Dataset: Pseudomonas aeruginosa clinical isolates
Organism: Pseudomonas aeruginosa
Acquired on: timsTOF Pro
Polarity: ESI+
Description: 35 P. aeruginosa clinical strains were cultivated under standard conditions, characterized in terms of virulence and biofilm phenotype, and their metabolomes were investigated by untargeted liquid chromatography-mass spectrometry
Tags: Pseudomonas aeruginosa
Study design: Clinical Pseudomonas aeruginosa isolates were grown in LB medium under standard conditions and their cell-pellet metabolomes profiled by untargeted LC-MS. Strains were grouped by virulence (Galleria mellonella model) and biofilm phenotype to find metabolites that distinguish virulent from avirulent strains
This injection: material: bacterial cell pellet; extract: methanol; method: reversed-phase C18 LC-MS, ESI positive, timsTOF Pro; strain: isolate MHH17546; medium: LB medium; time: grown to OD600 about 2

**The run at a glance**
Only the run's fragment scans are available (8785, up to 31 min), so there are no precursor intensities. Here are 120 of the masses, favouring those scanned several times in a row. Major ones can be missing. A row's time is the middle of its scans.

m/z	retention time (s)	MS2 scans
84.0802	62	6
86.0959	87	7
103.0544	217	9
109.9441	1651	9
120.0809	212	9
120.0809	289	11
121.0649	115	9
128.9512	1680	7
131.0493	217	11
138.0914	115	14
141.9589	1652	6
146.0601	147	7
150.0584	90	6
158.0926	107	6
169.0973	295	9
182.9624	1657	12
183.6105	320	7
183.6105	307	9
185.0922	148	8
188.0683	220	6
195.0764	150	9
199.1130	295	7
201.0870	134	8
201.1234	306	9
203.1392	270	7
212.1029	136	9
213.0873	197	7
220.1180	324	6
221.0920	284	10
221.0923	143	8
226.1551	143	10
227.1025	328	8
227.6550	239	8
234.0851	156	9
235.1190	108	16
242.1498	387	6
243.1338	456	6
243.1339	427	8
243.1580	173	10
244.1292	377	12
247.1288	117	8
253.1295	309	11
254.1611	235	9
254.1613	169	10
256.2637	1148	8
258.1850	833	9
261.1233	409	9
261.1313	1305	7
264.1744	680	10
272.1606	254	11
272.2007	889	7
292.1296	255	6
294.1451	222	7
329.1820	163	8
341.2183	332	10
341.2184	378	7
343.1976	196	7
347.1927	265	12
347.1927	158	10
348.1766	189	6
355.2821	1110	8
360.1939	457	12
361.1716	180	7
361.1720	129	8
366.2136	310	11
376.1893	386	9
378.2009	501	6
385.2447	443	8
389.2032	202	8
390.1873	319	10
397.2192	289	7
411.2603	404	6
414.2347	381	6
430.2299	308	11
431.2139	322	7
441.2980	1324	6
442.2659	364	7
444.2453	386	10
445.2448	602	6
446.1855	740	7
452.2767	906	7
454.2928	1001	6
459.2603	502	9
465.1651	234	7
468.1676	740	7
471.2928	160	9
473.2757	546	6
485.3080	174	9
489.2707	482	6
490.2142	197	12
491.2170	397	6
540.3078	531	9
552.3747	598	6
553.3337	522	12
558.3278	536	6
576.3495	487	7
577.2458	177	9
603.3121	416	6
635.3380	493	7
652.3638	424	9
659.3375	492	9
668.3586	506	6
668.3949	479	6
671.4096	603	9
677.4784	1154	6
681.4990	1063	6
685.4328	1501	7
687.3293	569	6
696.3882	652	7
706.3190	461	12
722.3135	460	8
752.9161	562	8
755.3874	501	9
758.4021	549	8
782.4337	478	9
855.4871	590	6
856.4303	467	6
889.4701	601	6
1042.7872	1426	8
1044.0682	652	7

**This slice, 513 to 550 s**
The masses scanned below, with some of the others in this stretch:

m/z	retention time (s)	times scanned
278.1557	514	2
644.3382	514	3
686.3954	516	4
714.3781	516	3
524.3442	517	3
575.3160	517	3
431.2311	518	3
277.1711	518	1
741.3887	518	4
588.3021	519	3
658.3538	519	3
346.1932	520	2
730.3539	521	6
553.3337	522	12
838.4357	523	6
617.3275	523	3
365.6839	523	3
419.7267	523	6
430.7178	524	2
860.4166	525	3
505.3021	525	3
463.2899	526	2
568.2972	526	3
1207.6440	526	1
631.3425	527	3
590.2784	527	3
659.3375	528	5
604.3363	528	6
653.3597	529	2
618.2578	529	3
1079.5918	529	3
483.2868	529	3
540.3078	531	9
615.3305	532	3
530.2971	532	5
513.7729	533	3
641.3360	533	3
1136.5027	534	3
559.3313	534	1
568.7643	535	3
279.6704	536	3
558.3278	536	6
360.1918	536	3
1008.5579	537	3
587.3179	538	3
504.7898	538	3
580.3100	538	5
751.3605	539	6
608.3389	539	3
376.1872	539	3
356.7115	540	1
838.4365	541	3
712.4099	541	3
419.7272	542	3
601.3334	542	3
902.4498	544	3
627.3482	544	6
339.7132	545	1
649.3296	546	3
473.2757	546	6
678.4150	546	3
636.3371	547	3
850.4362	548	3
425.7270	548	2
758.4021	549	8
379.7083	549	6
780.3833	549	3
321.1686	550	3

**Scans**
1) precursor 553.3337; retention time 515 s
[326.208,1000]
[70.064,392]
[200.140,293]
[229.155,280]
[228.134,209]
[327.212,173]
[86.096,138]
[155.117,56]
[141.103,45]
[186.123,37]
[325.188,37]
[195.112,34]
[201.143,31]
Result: Tentatively CCC(C)C(NC(=O)C(N)CC(N)=O)C(=O)N1CCCC1C(=O)N1CCCC1C(=O)NC(CC(C)C)C(=O)O or a related isomer (C26H44N6O7, [M+H]+). (p = 0.53). Likely class: Polypeptides.
Annotated peaks:
  70.064 = C4H8N+
  86.096 = C5H12N+
  141.103 = C7H13N2O+
  155.117 = C8H15N2O+
  200.140 = C9H18N3O2+
  228.134 = C10H18N3O3+
  229.155 = C11H21N2O3+
  326.208 = C16H28N3O4+

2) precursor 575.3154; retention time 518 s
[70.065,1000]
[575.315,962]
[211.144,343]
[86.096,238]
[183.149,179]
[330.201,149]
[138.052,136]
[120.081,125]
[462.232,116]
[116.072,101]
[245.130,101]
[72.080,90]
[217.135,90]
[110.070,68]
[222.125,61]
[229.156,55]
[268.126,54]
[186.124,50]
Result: Appears at about the same time as scan 1, and the two masses fit one molecule, C26H44N6O7, as [M+H]+ there and [M+Na]+ here. Tentatively CCC(C)C(NC(=O)C(N)CC(N)=O)C(=O)N1CCCC1C(=O)N1CCCC1C(=O)NC(CC(C)C)C(=O)O or a related isomer (C26H44N6O7, [M+Na]+). (p = 0.52). Likely class: Polypeptides. Another ion of the same compound would help confirm this.
Annotated peaks:
  70.065 = C4H8N+
  72.080 = C4H10N+
  86.096 = C5H12N+
  120.081 = C8H10N+
  138.052 = C5H9NNaO2+
  183.149 = C10H19N2O+
  186.124 = C8H16N3O2+
  211.144 = C11H19N2O2+
  222.125 = C14H17NNa+
  268.126 = C7H18N5O6+
  462.232 = C20H33N5NaO6+
  575.315 = C26H44N6NaO7+ (precursor)

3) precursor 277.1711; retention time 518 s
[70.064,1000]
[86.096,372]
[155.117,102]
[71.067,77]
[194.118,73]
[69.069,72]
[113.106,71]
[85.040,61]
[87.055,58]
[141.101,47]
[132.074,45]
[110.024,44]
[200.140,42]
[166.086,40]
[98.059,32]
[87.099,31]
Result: By mass alone: 87.055 C3H7N2O+, 86.096 C5H12N+, 85.040 C3H5N2O+. No confident formula. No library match.

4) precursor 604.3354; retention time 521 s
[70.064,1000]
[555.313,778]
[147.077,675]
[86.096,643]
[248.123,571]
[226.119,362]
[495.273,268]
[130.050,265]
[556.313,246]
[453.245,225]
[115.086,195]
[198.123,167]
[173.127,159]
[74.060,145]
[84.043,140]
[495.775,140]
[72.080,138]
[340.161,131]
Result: By mass alone: 130.050 C5H8NO3+, 74.060 C3H8NO+, 72.080 C4H10N+. No confident formula. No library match.

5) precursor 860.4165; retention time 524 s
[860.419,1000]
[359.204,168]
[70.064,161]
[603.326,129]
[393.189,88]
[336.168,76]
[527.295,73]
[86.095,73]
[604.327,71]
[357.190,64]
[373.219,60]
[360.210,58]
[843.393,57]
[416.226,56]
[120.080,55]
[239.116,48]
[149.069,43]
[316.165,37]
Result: By mass alone: 120.080 C8H10N+. No confident formula. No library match.

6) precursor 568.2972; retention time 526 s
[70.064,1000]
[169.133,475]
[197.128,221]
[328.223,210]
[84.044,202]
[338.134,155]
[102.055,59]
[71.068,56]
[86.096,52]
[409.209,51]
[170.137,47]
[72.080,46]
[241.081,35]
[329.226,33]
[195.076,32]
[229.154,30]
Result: Likely formula C26H41N5O9 ([M+H]+, ion C26H42N5O9+). (p = 0.98). Likely class: Polypeptides.
Annotated peaks:
  70.064 = C4H8N+
  72.080 = C4H10N+
  84.044 = C4H6NO+
  86.096 = C5H12N+
  102.055 = C4H8NO2+
  169.133 = C9H17N2O+
  197.128 = C10H17N2O2+
  328.223 = C16H30N3O4+
  338.134 = C15H20N3O6+
  409.209 = C19H29N4O6+
Candidates for C26H41N5O9 [M+H]+, with the chance of each:
  12% CC(C)CC(NC(=O)C(NC(=O)C1CCCN1C(=O)C(CCC(=O)O)NC(=O)C1CCC(=O)N1)C(C)C)C(=O)O (in silico)
  88% other

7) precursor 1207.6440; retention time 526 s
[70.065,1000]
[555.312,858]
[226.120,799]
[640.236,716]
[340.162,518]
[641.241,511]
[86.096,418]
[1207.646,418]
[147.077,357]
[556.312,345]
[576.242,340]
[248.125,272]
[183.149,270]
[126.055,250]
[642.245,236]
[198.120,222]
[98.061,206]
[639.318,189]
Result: By mass alone: 126.055 C6H8NO2+, 98.061 C5H8NO+, 86.096 C5H12N+, 70.065 C4H8N+. No confident formula. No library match.

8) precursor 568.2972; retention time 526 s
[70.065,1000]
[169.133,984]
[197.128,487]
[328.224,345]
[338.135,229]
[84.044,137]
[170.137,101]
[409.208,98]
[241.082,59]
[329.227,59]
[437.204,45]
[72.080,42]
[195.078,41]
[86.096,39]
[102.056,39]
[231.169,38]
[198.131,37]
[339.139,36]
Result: Likely formula C26H41N5O9 ([M+H]+, ion C26H42N5O9+). (p = 0.98). Likely class: Polypeptides.
Annotated peaks:
  70.065 = C4H8N+
  72.080 = C4H10N+
  84.044 = C4H6NO+
  169.133 = C9H17N2O+
  197.128 = C10H17N2O2+
  241.082 = C10H13N2O5+
  328.224 = C16H30N3O4+
  338.135 = C15H20N3O6+
  409.208 = C19H29N4O6+
  437.204 = C20H29N4O7+
Candidates for C26H41N5O9 [M+H]+, with the chance of each:
  12% CC(C)CC(NC(=O)C(NC(=O)C1CCCN1C(=O)C(CCC(=O)O)NC(=O)C1CCC(=O)N1)C(C)C)C(=O)O (in silico)
  88% other

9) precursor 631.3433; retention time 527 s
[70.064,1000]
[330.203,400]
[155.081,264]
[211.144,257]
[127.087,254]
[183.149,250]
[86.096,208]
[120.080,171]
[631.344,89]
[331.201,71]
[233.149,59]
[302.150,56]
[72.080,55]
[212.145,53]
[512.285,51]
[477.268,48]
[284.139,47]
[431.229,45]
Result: Likely formula C31H46N6O8 ([M+H]+, ion C31H47N6O8+). (p = 0.96). Likely class: Polypeptides.
Annotated peaks:
  70.064 = C4H8N+
  72.080 = C4H10N+
  86.096 = C5H12N+
  120.080 = C8H10N+
  127.087 = C6H11N2O+
  155.081 = C7H11N2O2+
  183.149 = C10H19N2O+
  211.144 = C11H19N2O2+
  233.149 = C10H21N2O4+
  284.139 = C16H18N3O2+
  302.150 = C16H20N3O3+
  330.203 = C15H28N3O5+
  331.201 = C19H27N2O3+
  431.229 = C22H31N4O5+
  477.268 = C19H37N6O8+
  512.285 = C27H38N5O5+
  631.344 = C31H47N6O8+ (precursor)

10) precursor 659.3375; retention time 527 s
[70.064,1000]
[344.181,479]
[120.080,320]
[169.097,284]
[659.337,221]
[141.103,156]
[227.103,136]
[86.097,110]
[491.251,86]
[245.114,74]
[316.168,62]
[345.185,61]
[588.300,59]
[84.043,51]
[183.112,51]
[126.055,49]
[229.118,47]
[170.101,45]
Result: Likely formula C32H46N6O9 ([M+H]+, ion C32H47N6O9+). (p = 0.96). Likely class: Carboxylic acids and derivatives.
Annotated peaks:
  70.064 = C4H8N+
  86.097 = C5H12N+
  120.080 = C8H10N+
  126.055 = C6H8NO2+
  141.103 = C7H13N2O+
  169.097 = C8H13N2O2+
  183.112 = C9H15N2O2+
  227.103 = C10H15N2O4+
  229.118 = C10H17N2O4+
  344.181 = C15H26N3O6+
  659.337 = C32H47N6O9+ (precursor)
Candidates for C32H46N6O9 [M+H]+, with the chance of each:
  24% CC(N)C(=O)N1CCCC1C(=O)NC(Cc1ccccc1)C(=O)N1CCCC1C(=O)NC(CCC(=O)O)C(=O)NC(C(=O)O)C(C)C (in silico)
  76% other

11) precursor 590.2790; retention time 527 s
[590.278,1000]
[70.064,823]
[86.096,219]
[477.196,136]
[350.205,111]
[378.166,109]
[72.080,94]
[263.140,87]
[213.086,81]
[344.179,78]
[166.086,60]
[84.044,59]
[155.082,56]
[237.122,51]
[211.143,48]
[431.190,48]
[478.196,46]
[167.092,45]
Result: Elutes with scan 6, and together they fit one molecule, C26H41N5O9, as [M+H]+ there and [M+Na]+ here. The ion is then C26H41N5NaO9+.
Annotated peaks:
  70.064 = C4H8N+
  72.080 = C4H10N+
  84.044 = C4H6NO+
  86.096 = C5H12N+
  166.086 = C9H12NO2+
  211.143 = C11H19N2O2+
  237.122 = C10H18N2NaO3+
  263.140 = C14H19N2O3+
  378.166 = C18H24N3O6+
  431.190 = C19H28N4NaO6+
  477.196 = C20H30N4NaO8+
  590.278 = C26H41N5NaO9+ (precursor)

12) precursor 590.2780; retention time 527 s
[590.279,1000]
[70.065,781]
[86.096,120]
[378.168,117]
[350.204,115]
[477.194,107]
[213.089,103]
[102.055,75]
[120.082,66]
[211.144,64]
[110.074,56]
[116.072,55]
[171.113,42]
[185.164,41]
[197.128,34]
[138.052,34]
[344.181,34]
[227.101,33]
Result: Comes out with scan 6, and the two masses fit one molecule, C26H41N5O9, as [M+H]+ there and [M+Na]+ here. The ion is then C26H41N5NaO9+.
Annotated peaks:
  70.065 = C4H8N+
  86.096 = C5H12N+
  102.055 = C4H8NO2+
  120.082 = C8H10N+
  138.052 = C5H9NNaO2+
  171.113 = C8H15N2O2+
  197.128 = C10H17N2O2+
  211.144 = C11H19N2O2+
  213.089 = C12H14NaO2+
  227.101 = C8H16N2NaO4+
  344.181 = C15H26N3O6+
  378.168 = C21H25NNaO4+
  477.194 = C20H30N4NaO8+
  590.279 = C26H41N5NaO9+ (precursor)

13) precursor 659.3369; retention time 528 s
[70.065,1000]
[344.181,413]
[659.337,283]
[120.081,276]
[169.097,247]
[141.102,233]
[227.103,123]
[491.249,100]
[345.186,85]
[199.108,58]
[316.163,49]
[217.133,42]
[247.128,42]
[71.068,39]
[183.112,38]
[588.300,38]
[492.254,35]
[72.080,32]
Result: Likely formula C32H46N6O9 ([M+H]+, ion C32H47N6O9+). (p = 0.98). Likely class: Carboxylic acids and derivatives.
Annotated peaks:
  70.065 = C4H8N+
  120.081 = C8H10N+
  141.102 = C7H13N2O+
  169.097 = C8H13N2O2+
  199.108 = C9H15N2O3+
  217.133 = C13H17N2O+
  227.103 = C10H15N2O4+
  247.128 = C10H19N2O5+
  344.181 = C15H26N3O6+
  491.249 = C24H35N4O7+
  659.337 = C32H47N6O9+ (precursor)
Candidates for C32H46N6O9 [M+H]+, with the chance of each:
  24% CC(N)C(=O)N1CCCC1C(=O)NC(Cc1ccccc1)C(=O)N1CCCC1C(=O)NC(CCC(=O)O)C(=O)NC(C(=O)O)C(C)C (in silico)
  76% other

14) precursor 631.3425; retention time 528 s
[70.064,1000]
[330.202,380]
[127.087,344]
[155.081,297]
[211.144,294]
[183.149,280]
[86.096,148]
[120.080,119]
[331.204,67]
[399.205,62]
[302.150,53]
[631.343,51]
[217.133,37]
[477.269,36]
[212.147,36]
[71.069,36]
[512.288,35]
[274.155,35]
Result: Likely formula C31H46N6O8 ([M+H]+, ion C31H47N6O8+). (p = 0.96). Likely class: Polypeptides.
Annotated peaks:
  70.064 = C4H8N+
  86.096 = C5H12N+
  120.080 = C8H10N+
  127.087 = C6H11N2O+
  155.081 = C7H11N2O2+
  183.149 = C10H19N2O+
  211.144 = C11H19N2O2+
  302.150 = C16H20N3O3+
  330.202 = C15H28N3O5+
  631.343 = C31H47N6O8+ (precursor)

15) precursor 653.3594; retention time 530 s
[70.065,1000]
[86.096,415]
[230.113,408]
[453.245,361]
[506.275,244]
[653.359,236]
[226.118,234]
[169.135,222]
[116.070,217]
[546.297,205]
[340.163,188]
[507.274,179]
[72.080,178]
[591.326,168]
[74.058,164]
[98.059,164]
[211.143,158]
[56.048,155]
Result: Best ion formula, uncertain: C29H49N8O9+. The call may need more than this one scan. (p = 0.56).
Annotated peaks:
  70.065 = C4H8N+
  86.096 = C5H12N+
  211.143 = C9H17N5O+•
  226.118 = C10H16N3O3+
  453.245 = C20H33N6O6+
  591.326 = C27H43N8O7+ loss of C2H6O2
  653.359 = C29H49N8O9+ (precursor)

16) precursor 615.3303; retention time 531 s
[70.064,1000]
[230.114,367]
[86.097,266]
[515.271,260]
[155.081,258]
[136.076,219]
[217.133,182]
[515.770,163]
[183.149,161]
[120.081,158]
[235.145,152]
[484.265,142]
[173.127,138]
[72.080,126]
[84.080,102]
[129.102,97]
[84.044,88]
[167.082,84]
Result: By mass alone: 167.082 C8H11N2O2+, 155.081 C7H11N2O2+, 136.076 C8H10NO+, 120.081 C8H10N+, 86.097 C5H12N+, 84.080 C5H10N+. No confident formula. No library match.

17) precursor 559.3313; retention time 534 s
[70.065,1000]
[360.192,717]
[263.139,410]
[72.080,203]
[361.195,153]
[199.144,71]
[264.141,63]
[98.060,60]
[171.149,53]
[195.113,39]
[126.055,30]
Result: [M+H]+ of C29H43N5O6; probably CC(C)C(N)C(=O)NC(C(=O)N1CCCC1C(=O)N1CCCC1C(=O)NC(Cc1ccccc1)C(=O)O)C(C)C or a near isomer. (p = 0.71) Likely class: Polypeptides. The selected precursor is its M+1 isotope peak.

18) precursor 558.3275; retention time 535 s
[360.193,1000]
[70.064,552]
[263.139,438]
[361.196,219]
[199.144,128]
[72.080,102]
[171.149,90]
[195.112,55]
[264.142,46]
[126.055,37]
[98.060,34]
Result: [M+H]+ of C29H43N5O6; probably CC(C)C(N)C(=O)NC(C(=O)N1CCCC1C(=O)N1CCCC1C(=O)NC(Cc1ccccc1)C(=O)O)C(C)C or a near isomer. (p = 0.79). Likely class: Polypeptides.
Annotated peaks:
  70.064 = C4H8N+
  72.080 = C4H10N+
  171.149 = C9H19N2O+
  195.112 = C10H15N2O2+
  199.144 = C10H19N2O2+
  263.139 = C14H19N2O3+
  360.193 = C19H26N3O4+

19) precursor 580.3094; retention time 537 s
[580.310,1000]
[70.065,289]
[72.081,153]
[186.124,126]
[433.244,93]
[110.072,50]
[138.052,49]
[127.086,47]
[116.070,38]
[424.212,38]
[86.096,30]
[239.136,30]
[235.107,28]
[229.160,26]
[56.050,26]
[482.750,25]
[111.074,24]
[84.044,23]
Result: Elutes with scan 18, and together they fit one molecule, C29H43N5O6, as [M+H]+ there and [M+Na]+ here. [M+Na]+ of C29H43N5O6; probably CC(C)C(N)C(=O)NC(C(=O)N1CCCC1C(=O)N1CCCC1C(=O)NC(Cc1ccccc1)C(=O)O)C(C)C or a near isomer. (p = 0.74). Likely class: Polypeptides. Another ion of the same compound would help confirm this.
Annotated peaks:
  56.050 = C3H6N+
  70.065 = C4H8N+
  72.081 = C4H10N+
  84.044 = C4H6NO+
  86.096 = C5H12N+
  110.072 = C5H8N3+
  116.070 = C5H10NO2+
  127.086 = C6H11N2O+
  580.310 = C29H43N5NaO6+ (precursor)

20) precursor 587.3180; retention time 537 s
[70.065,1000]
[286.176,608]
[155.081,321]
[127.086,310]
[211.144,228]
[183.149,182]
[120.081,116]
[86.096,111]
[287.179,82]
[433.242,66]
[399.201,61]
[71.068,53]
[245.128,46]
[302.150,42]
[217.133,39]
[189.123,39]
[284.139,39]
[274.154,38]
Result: Likely formula C29H42N6O7 ([M+H]+, ion C29H43N6O7+). (p = 0.98). Likely class: Polypeptides.
Annotated peaks:
  70.065 = C4H8N+
  86.096 = C5H12N+
  120.081 = C8H10N+
  127.086 = C6H11N2O+
  155.081 = C7H11N2O2+
  183.149 = C10H19N2O+
  211.144 = C11H19N2O2+
  245.128 = C14H17N2O2+
  286.176 = C13H24N3O4+
  302.150 = C16H20N3O3+
  433.242 = C17H33N6O7+
Candidates for C29H42N6O7 [M+H]+, with the chance of each:
  18% CC(C)CC(NC(=O)C1CCCN1C(=O)C(Cc1ccccc1)NC(=O)C1CCCN1C(=O)CN)C(=O)NCC(=O)O (in silico)
  82% other

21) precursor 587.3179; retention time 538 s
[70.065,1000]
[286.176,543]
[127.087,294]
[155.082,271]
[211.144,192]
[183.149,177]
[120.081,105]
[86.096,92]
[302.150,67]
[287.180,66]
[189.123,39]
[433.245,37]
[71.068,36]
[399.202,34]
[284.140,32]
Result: Likely formula C29H42N6O7 ([M+H]+, ion C29H43N6O7+). (p = 0.98). Likely class: Polypeptides.
Annotated peaks:
  70.065 = C4H8N+
  86.096 = C5H12N+
  120.081 = C8H10N+
  127.087 = C6H11N2O+
  155.082 = C7H11N2O2+
  183.149 = C10H19N2O+
  211.144 = C11H19N2O2+
  286.176 = C13H24N3O4+
  302.150 = C16H20N3O3+
Candidates for C29H42N6O7 [M+H]+, with the chance of each:
  18% CC(C)CC(NC(=O)C1CCCN1C(=O)C(Cc1ccccc1)NC(=O)C1CCCN1C(=O)CN)C(=O)NCC(=O)O (in silico)
  82% other

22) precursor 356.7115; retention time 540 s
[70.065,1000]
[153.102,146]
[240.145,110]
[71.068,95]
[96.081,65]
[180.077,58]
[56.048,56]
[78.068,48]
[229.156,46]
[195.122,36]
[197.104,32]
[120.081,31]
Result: By mass alone: 153.102 C8H13N2O+, 96.081 C6H10N+, 70.065 C4H8N+. No confident formula. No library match.

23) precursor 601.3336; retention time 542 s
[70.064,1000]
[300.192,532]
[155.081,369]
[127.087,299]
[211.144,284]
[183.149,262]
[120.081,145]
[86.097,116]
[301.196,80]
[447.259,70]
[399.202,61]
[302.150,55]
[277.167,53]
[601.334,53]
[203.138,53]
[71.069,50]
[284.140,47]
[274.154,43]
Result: Likely formula C30H44N6O7 ([M+H]+, ion C30H45N6O7+). (p = 0.97). Likely class: Polypeptides.
Annotated peaks:
  70.064 = C4H8N+
  86.097 = C5H12N+
  120.081 = C8H10N+
  127.087 = C6H11N2O+
  155.081 = C7H11N2O2+
  183.149 = C10H19N2O+
  211.144 = C11H19N2O2+
  274.154 = C15H20N3O2+
  277.167 = C14H21N4O2+
  284.140 = C16H18N3O2+
  300.192 = C14H26N3O4+
  302.150 = C16H20N3O3+
  399.202 = C21H27N4O4+
  447.259 = C23H35N4O5+
  601.334 = C30H45N6O7+ (precursor)
Candidates for C30H44N6O7 [M+H]+, with the chance of each:
  8% CC(C)CC(NC(=O)C1CCCN1C(=O)C(Cc1ccccc1)NC(=O)C1CCCN1C(=O)CN)C(=O)NC(C)C(=O)O (in silico)
  4% CCC(C)C(NC(=O)C1CCCN1C(=O)C(Cc1ccccc1)NC(=O)C1CCCN1C(=O)CN)C(=O)NC(C)C(=O)O (in silico)
  88% other

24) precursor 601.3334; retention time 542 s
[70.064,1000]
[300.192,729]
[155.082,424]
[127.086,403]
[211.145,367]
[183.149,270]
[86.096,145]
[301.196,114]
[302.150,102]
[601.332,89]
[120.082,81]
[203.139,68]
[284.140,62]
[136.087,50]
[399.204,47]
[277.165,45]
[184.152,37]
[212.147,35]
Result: Likely formula C30H44N6O7 ([M+H]+, ion C30H45N6O7+). (p = 0.98). Likely class: Polypeptides.
Annotated peaks:
  70.064 = C4H8N+
  86.096 = C5H12N+
  127.086 = C6H11N2O+
  136.087 = C7H10N3+
  155.082 = C7H11N2O2+
  183.149 = C10H19N2O+
  203.139 = C9H19N2O3+
  211.145 = C11H19N2O2+
  300.192 = C14H26N3O4+
  302.150 = C16H20N3O3+
  601.332 = C30H45N6O7+ (precursor)
Candidates for C30H44N6O7 [M+H]+, with the chance of each:
  8% CC(C)CC(NC(=O)C1CCCN1C(=O)C(Cc1ccccc1)NC(=O)C1CCCN1C(=O)CN)C(=O)NC(C)C(=O)O (in silico)
  4% CCC(C)C(NC(=O)C1CCCN1C(=O)C(Cc1ccccc1)NC(=O)C1CCCN1C(=O)CN)C(=O)NC(C)C(=O)O (in silico)
  88% other

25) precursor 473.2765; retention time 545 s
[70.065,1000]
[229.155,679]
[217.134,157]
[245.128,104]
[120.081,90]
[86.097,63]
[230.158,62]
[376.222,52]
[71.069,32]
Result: Likely formula C25H36N4O5 ([M+H]+, ion C25H37N4O5+). (p = 0.94). Likely class: Polypeptides.
Annotated peaks:
  70.065 = C4H8N+
  86.097 = C5H12N+
  120.081 = C8H10N+
  217.134 = C13H17N2O+
  229.155 = C11H21N2O3+
  245.128 = C14H17N2O2+
  376.222 = C20H30N3O4+ loss of C5H7NO
Candidates for C25H36N4O5 [M+H]+, with the chance of each:
  16% CCC(C)C(NC(=O)C1CCCN1C(=O)C(Cc1ccccc1)NC(=O)C1CCCN1)C(=O)O (in silico)
  5% CC(C)CC(NC(=O)C1CCCN1C(=O)C(Cc1ccccc1)NC(=O)C1CCCN1)C(=O)O (in silico)
  79% other

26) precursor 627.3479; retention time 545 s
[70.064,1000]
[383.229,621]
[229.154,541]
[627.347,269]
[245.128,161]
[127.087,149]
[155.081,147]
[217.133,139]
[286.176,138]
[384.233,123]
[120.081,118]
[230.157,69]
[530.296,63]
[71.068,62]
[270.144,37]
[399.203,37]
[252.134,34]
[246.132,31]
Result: [M+H]+ of C32H46N6O7; probably Isoleucine, L-prolyl-phenylalanyl-prolylglycyl-prolyl-, CCC(C)C(NC(=O)C1CCCN1C(=O)CNC(=O)C1CCCN1C(=O)C(Cc1ccccc1)NC(=O)C1CCCN1)C(=O)O or a near isomer. (p = 0.73). Likely class: Polypeptides.
Annotated peaks:
  70.064 = C4H8N+
  120.081 = C8H10N+
  127.087 = C6H11N2O+
  155.081 = C7H11N2O2+
  217.133 = C13H17N2O+
  229.154 = C11H21N2O3+
  245.128 = C14H17N2O2+
  286.176 = C13H24N3O4+
  383.229 = C18H31N4O5+
  530.296 = C27H40N5O6+ loss of C5H7NO
  627.347 = C32H47N6O7+ (precursor)

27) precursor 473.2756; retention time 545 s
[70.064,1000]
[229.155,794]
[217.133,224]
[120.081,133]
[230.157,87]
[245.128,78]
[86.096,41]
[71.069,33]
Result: Ion formula C25H37N4O5+; adduct and structure open. (p = 0.94). Likely class: Polypeptides.
Annotated peaks:
  70.064 = C4H8N+
  86.096 = C5H12N+
  120.081 = C8H10N+
  217.133 = C13H17N2O+
  229.155 = C11H21N2O3+
  245.128 = C14H17N2O2+

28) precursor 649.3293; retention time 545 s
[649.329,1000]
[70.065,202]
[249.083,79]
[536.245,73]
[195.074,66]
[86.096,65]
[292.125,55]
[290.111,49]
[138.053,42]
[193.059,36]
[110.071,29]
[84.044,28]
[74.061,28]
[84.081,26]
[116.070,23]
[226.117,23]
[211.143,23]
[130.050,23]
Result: Appears at about the same time as scan 26, and the two masses fit one molecule, C32H46N6O7, as [M+H]+ there and [M+Na]+ here. Tentatively Isoleucine, L-prolyl-phenylalanyl-prolylglycyl-prolyl-, CCC(C)C(NC(=O)C1CCCN1C(=O)CNC(=O)C1CCCN1C(=O)C(Cc1ccccc1)NC(=O)C1CCCN1)C(=O)O or a related isomer (C32H46N6O7, [M+Na]+). (p = 0.60). Likely class: Polypeptides. Another ion of the same compound would help confirm this.
Annotated peaks:
  70.065 = C4H8N+
  74.061 = C3H8NO+
  84.044 = C4H6NO+
  84.081 = C5H10N+
  86.096 = C5H12N+
  110.071 = C5H8N3+
  116.070 = C5H10NO2+
  130.050 = C5H8NO3+
  138.053 = C5H9NNaO2+
  193.059 = C7H10N2NaO3+
  195.074 = C7H12N2NaO3+
  211.143 = C9H17N5O+•
  226.117 = C8H17N3NaO3+
  249.083 = C7H13N4O6+
  292.125 = C9H18N5O6+
  649.329 = C32H46N6NaO7+ (precursor)

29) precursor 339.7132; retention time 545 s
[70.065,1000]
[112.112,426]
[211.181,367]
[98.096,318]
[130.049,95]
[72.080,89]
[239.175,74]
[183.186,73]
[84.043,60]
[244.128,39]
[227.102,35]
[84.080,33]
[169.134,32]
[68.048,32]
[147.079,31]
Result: By mass alone: 130.049 C5H8NO3+, 112.112 C7H14N+, 98.096 C6H12N+, 72.080 C4H10N+, 70.065 C4H8N+. No confident formula. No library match.

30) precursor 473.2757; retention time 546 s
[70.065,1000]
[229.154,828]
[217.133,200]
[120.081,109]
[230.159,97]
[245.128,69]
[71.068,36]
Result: Ion formula C25H37N4O5+; adduct and structure open. (p = 0.94). Likely class: Polypeptides.
Annotated peaks:
  70.065 = C4H8N+
  120.081 = C8H10N+
  217.133 = C13H17N2O+
  229.154 = C11H21N2O3+
  245.128 = C14H17N2O2+

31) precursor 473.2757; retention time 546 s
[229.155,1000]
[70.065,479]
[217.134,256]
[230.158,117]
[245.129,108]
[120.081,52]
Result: Ion formula C25H37N4O5+; adduct and structure open. (p = 0.94). Likely class: Polypeptides.
Annotated peaks:
  70.065 = C4H8N+
  120.081 = C8H10N+
  217.134 = C13H17N2O+
  229.155 = C11H21N2O3+
  245.129 = C14H17N2O2+

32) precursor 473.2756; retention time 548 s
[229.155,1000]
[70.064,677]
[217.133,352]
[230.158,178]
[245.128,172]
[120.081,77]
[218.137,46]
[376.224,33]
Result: Likely formula C25H36N4O5 ([M+H]+, ion C25H37N4O5+). (p = 0.94). Likely class: Polypeptides.
Annotated peaks:
  70.064 = C4H8N+
  120.081 = C8H10N+
  217.133 = C13H17N2O+
  229.155 = C11H21N2O3+
  245.128 = C14H17N2O2+
Candidates for C25H36N4O5 [M+H]+, with the chance of each:
  16% CCC(C)C(NC(=O)C1CCCN1C(=O)C(Cc1ccccc1)NC(=O)C1CCCN1)C(=O)O (in silico)
  5% CC(C)CC(NC(=O)C1CCCN1C(=O)C(Cc1ccccc1)NC(=O)C1CCCN1)C(=O)O (in silico)
  79% other

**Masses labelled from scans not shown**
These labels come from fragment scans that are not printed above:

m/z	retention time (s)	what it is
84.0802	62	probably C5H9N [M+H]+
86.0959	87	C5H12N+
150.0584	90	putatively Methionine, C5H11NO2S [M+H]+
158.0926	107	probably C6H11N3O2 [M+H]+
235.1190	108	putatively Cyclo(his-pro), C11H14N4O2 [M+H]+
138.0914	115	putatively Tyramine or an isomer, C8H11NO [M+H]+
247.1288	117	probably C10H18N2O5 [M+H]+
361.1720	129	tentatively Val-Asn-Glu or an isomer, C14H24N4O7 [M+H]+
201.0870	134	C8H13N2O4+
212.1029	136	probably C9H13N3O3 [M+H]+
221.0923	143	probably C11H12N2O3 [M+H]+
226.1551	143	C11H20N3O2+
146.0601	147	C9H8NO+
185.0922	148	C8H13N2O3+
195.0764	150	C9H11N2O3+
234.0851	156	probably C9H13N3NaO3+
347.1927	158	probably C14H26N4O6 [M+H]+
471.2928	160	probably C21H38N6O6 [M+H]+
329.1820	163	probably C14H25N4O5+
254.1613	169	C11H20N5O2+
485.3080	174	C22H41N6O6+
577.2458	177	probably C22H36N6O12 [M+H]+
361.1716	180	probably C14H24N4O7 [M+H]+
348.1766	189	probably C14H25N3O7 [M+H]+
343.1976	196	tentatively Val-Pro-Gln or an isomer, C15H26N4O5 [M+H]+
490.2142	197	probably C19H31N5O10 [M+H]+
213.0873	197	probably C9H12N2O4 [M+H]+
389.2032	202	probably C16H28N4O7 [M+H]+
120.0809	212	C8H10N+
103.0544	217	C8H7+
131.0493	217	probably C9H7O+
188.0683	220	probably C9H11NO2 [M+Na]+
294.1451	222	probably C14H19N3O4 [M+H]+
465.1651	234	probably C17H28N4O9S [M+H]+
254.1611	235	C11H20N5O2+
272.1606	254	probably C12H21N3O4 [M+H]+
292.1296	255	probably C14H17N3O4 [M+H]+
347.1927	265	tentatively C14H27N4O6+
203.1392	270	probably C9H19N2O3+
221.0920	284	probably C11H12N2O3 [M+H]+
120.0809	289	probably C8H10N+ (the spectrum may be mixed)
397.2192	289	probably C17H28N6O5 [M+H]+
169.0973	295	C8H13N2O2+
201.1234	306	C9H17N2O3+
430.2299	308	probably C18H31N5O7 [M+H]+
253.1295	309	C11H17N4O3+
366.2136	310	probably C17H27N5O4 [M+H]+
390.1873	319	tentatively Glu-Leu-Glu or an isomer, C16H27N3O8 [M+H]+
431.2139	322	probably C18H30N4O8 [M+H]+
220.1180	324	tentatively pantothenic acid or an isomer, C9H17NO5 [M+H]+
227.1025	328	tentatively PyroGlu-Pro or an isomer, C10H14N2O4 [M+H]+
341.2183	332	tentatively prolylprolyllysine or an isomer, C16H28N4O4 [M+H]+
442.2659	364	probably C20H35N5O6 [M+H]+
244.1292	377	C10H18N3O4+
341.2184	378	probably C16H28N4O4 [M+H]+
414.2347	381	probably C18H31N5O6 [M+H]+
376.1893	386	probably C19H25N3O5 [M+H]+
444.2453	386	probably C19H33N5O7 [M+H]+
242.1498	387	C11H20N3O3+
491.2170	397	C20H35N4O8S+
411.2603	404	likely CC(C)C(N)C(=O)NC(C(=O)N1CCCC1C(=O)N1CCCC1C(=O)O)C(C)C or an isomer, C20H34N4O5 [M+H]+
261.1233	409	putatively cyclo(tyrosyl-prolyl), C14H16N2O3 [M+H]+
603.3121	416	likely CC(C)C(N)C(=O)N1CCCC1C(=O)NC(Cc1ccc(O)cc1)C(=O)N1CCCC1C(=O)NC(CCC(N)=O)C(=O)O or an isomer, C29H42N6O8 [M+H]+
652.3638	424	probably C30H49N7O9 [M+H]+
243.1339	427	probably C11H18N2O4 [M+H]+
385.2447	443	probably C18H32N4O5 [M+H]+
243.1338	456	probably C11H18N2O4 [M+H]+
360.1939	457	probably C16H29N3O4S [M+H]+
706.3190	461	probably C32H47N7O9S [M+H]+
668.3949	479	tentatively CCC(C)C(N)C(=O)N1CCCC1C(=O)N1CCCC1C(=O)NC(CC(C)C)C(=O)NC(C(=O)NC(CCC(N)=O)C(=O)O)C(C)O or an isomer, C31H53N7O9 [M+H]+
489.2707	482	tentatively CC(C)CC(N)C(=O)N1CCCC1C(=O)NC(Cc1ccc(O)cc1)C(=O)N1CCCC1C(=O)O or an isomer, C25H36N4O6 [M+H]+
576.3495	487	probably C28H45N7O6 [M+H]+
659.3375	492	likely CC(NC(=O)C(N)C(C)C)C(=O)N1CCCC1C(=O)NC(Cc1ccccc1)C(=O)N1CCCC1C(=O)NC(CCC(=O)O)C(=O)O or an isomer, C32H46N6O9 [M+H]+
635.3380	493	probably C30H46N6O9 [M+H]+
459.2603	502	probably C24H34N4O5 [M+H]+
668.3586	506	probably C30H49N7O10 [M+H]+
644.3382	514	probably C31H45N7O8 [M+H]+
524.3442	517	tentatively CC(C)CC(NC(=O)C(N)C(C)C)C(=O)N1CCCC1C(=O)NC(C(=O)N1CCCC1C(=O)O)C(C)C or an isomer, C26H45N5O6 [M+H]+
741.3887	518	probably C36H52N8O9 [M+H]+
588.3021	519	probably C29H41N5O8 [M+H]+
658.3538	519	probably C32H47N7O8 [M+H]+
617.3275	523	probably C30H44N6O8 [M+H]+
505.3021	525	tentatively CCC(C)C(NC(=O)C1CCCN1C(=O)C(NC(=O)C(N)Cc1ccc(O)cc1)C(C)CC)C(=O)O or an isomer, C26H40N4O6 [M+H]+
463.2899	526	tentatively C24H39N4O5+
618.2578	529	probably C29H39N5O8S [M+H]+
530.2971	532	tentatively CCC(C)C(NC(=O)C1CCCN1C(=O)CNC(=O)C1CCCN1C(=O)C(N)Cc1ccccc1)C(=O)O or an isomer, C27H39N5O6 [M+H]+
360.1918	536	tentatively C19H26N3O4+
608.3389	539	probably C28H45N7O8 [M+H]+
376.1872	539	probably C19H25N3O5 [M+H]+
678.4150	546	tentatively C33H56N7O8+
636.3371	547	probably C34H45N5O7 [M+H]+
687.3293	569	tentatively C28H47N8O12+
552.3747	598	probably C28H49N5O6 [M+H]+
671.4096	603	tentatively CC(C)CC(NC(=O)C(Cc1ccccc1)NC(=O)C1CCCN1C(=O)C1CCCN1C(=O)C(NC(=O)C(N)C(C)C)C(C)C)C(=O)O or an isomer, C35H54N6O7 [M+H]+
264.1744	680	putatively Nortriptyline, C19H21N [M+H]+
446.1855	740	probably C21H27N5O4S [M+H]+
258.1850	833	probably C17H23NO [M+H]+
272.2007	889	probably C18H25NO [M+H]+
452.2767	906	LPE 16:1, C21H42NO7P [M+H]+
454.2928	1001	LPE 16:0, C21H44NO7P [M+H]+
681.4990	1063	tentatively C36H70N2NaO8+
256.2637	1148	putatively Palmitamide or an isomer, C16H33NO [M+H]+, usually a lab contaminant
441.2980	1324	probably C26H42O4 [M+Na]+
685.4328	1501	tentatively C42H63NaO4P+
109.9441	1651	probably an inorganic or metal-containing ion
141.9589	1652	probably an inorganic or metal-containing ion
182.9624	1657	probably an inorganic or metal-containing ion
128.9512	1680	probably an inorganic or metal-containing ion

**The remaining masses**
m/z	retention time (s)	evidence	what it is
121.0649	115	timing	probably [M+H-NH3]+ of the molecule that gives 138.0914 (putatively Tyramine or an isomer)
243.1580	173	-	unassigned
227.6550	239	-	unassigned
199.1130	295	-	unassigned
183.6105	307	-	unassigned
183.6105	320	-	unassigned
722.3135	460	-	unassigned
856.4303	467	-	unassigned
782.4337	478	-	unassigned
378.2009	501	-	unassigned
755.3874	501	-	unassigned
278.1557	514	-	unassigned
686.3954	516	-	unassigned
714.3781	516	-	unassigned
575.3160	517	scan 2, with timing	probably [M+Na]+ of the molecule that gives 553.3337 (C26H44N6O7)
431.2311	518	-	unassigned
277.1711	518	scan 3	unassigned
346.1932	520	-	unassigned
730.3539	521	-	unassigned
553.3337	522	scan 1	tentatively CCC(C)C(NC(=O)C(N)CC(N)=O)C(=O)N1CCCC1C(=O)N1CCCC1C(=O)NC(CC(C)C)C(=O)O or an isomer, C26H44N6O7 [M+H]+
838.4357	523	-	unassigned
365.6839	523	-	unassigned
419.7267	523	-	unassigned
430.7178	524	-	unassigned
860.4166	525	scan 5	unassigned
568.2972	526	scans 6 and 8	probably C26H41N5O9 [M+H]+
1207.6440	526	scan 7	unassigned
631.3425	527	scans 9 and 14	probably C31H46N6O8 [M+H]+
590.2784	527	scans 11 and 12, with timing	probably [M+Na]+ of the molecule that gives 568.2972 (C26H41N5O9)
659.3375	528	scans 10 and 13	probably C32H46N6O9 [M+H]+
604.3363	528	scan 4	unassigned
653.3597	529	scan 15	tentatively C29H49N8O9+
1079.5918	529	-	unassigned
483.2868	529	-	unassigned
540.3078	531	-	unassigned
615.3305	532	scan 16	unassigned
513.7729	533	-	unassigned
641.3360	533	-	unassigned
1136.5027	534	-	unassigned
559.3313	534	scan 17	perhaps an isotope peak of C29H44N5O6+
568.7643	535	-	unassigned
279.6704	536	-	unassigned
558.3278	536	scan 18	likely CC(C)C(N)C(=O)NC(C(=O)N1CCCC1C(=O)N1CCCC1C(=O)NC(Cc1ccccc1)C(=O)O)C(C)C or an isomer, C29H43N5O6 [M+H]+
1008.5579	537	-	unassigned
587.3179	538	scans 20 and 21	probably C29H42N6O7 [M+H]+
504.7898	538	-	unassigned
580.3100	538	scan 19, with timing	probably [M+Na]+ of the molecule that gives 558.3278 (C29H43N5O6)
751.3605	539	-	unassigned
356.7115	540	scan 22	unassigned
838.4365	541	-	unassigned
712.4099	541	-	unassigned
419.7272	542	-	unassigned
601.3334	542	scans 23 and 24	probably C30H44N6O7 [M+H]+
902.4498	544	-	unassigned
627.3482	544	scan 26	likely Isoleucine, L-prolyl-phenylalanyl-prolylglycyl-prolyl- or an isomer, C32H46N6O7 [M+H]+
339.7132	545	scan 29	unassigned
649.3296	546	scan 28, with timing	probably [M+Na]+ of the molecule that gives 627.3482 (C32H46N6O7)
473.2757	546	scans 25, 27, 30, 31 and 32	probably C25H36N4O5 [M+H]+
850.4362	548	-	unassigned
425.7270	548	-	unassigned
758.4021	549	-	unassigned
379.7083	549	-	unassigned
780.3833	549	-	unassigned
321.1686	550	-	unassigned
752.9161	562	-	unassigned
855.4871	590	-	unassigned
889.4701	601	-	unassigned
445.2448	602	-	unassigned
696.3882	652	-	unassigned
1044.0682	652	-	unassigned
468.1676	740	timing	probably [M+Na]+ of the molecule that gives 446.1855 (C21H27N5O4S)
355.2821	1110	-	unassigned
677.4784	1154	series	probably an ethoxylated polymer, in a series with steps of C2H4O
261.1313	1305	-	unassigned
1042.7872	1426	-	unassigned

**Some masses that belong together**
- At 115 s, 2 masses probably come from one molecule, putatively Tyramine or an isomer (C8H11NO): 138.0914 [M+H]+ and 121.0649 [M+H-NH3]+.
- At 522 s, 2 masses probably come from one molecule, tentatively CCC(C)C(NC(=O)C(N)CC(N)=O)C(=O)N1CCCC1C(=O)N1CCCC1C(=O)NC(CC(C)C)C(=O)O or an isomer (C26H44N6O7): 553.3337 [M+H]+ and 575.3160 [M+Na]+.
- At 526 s, 2 masses probably come from one molecule, C26H41N5O9: 568.2972 [M+H]+ and 590.2784 [M+Na]+.
- At 536 s, 2 masses probably come from one molecule, likely CC(C)C(N)C(=O)NC(C(=O)N1CCCC1C(=O)N1CCCC1C(=O)NC(Cc1ccccc1)C(=O)O)C(C)C or an isomer (C29H43N5O6): 558.3278 [M+H]+ and 580.3100 [M+Na]+.
- At 544 s, 2 masses probably come from one molecule, likely Isoleucine, L-prolyl-phenylalanyl-prolylglycyl-prolyl- or an isomer (C32H46N6O7): 627.3482 [M+H]+ and 649.3296 [M+Na]+.
- At 740 s, 2 masses probably come from one molecule, C21H27N5O4S: 446.1855 [M+H]+ and 468.1676 [M+Na]+.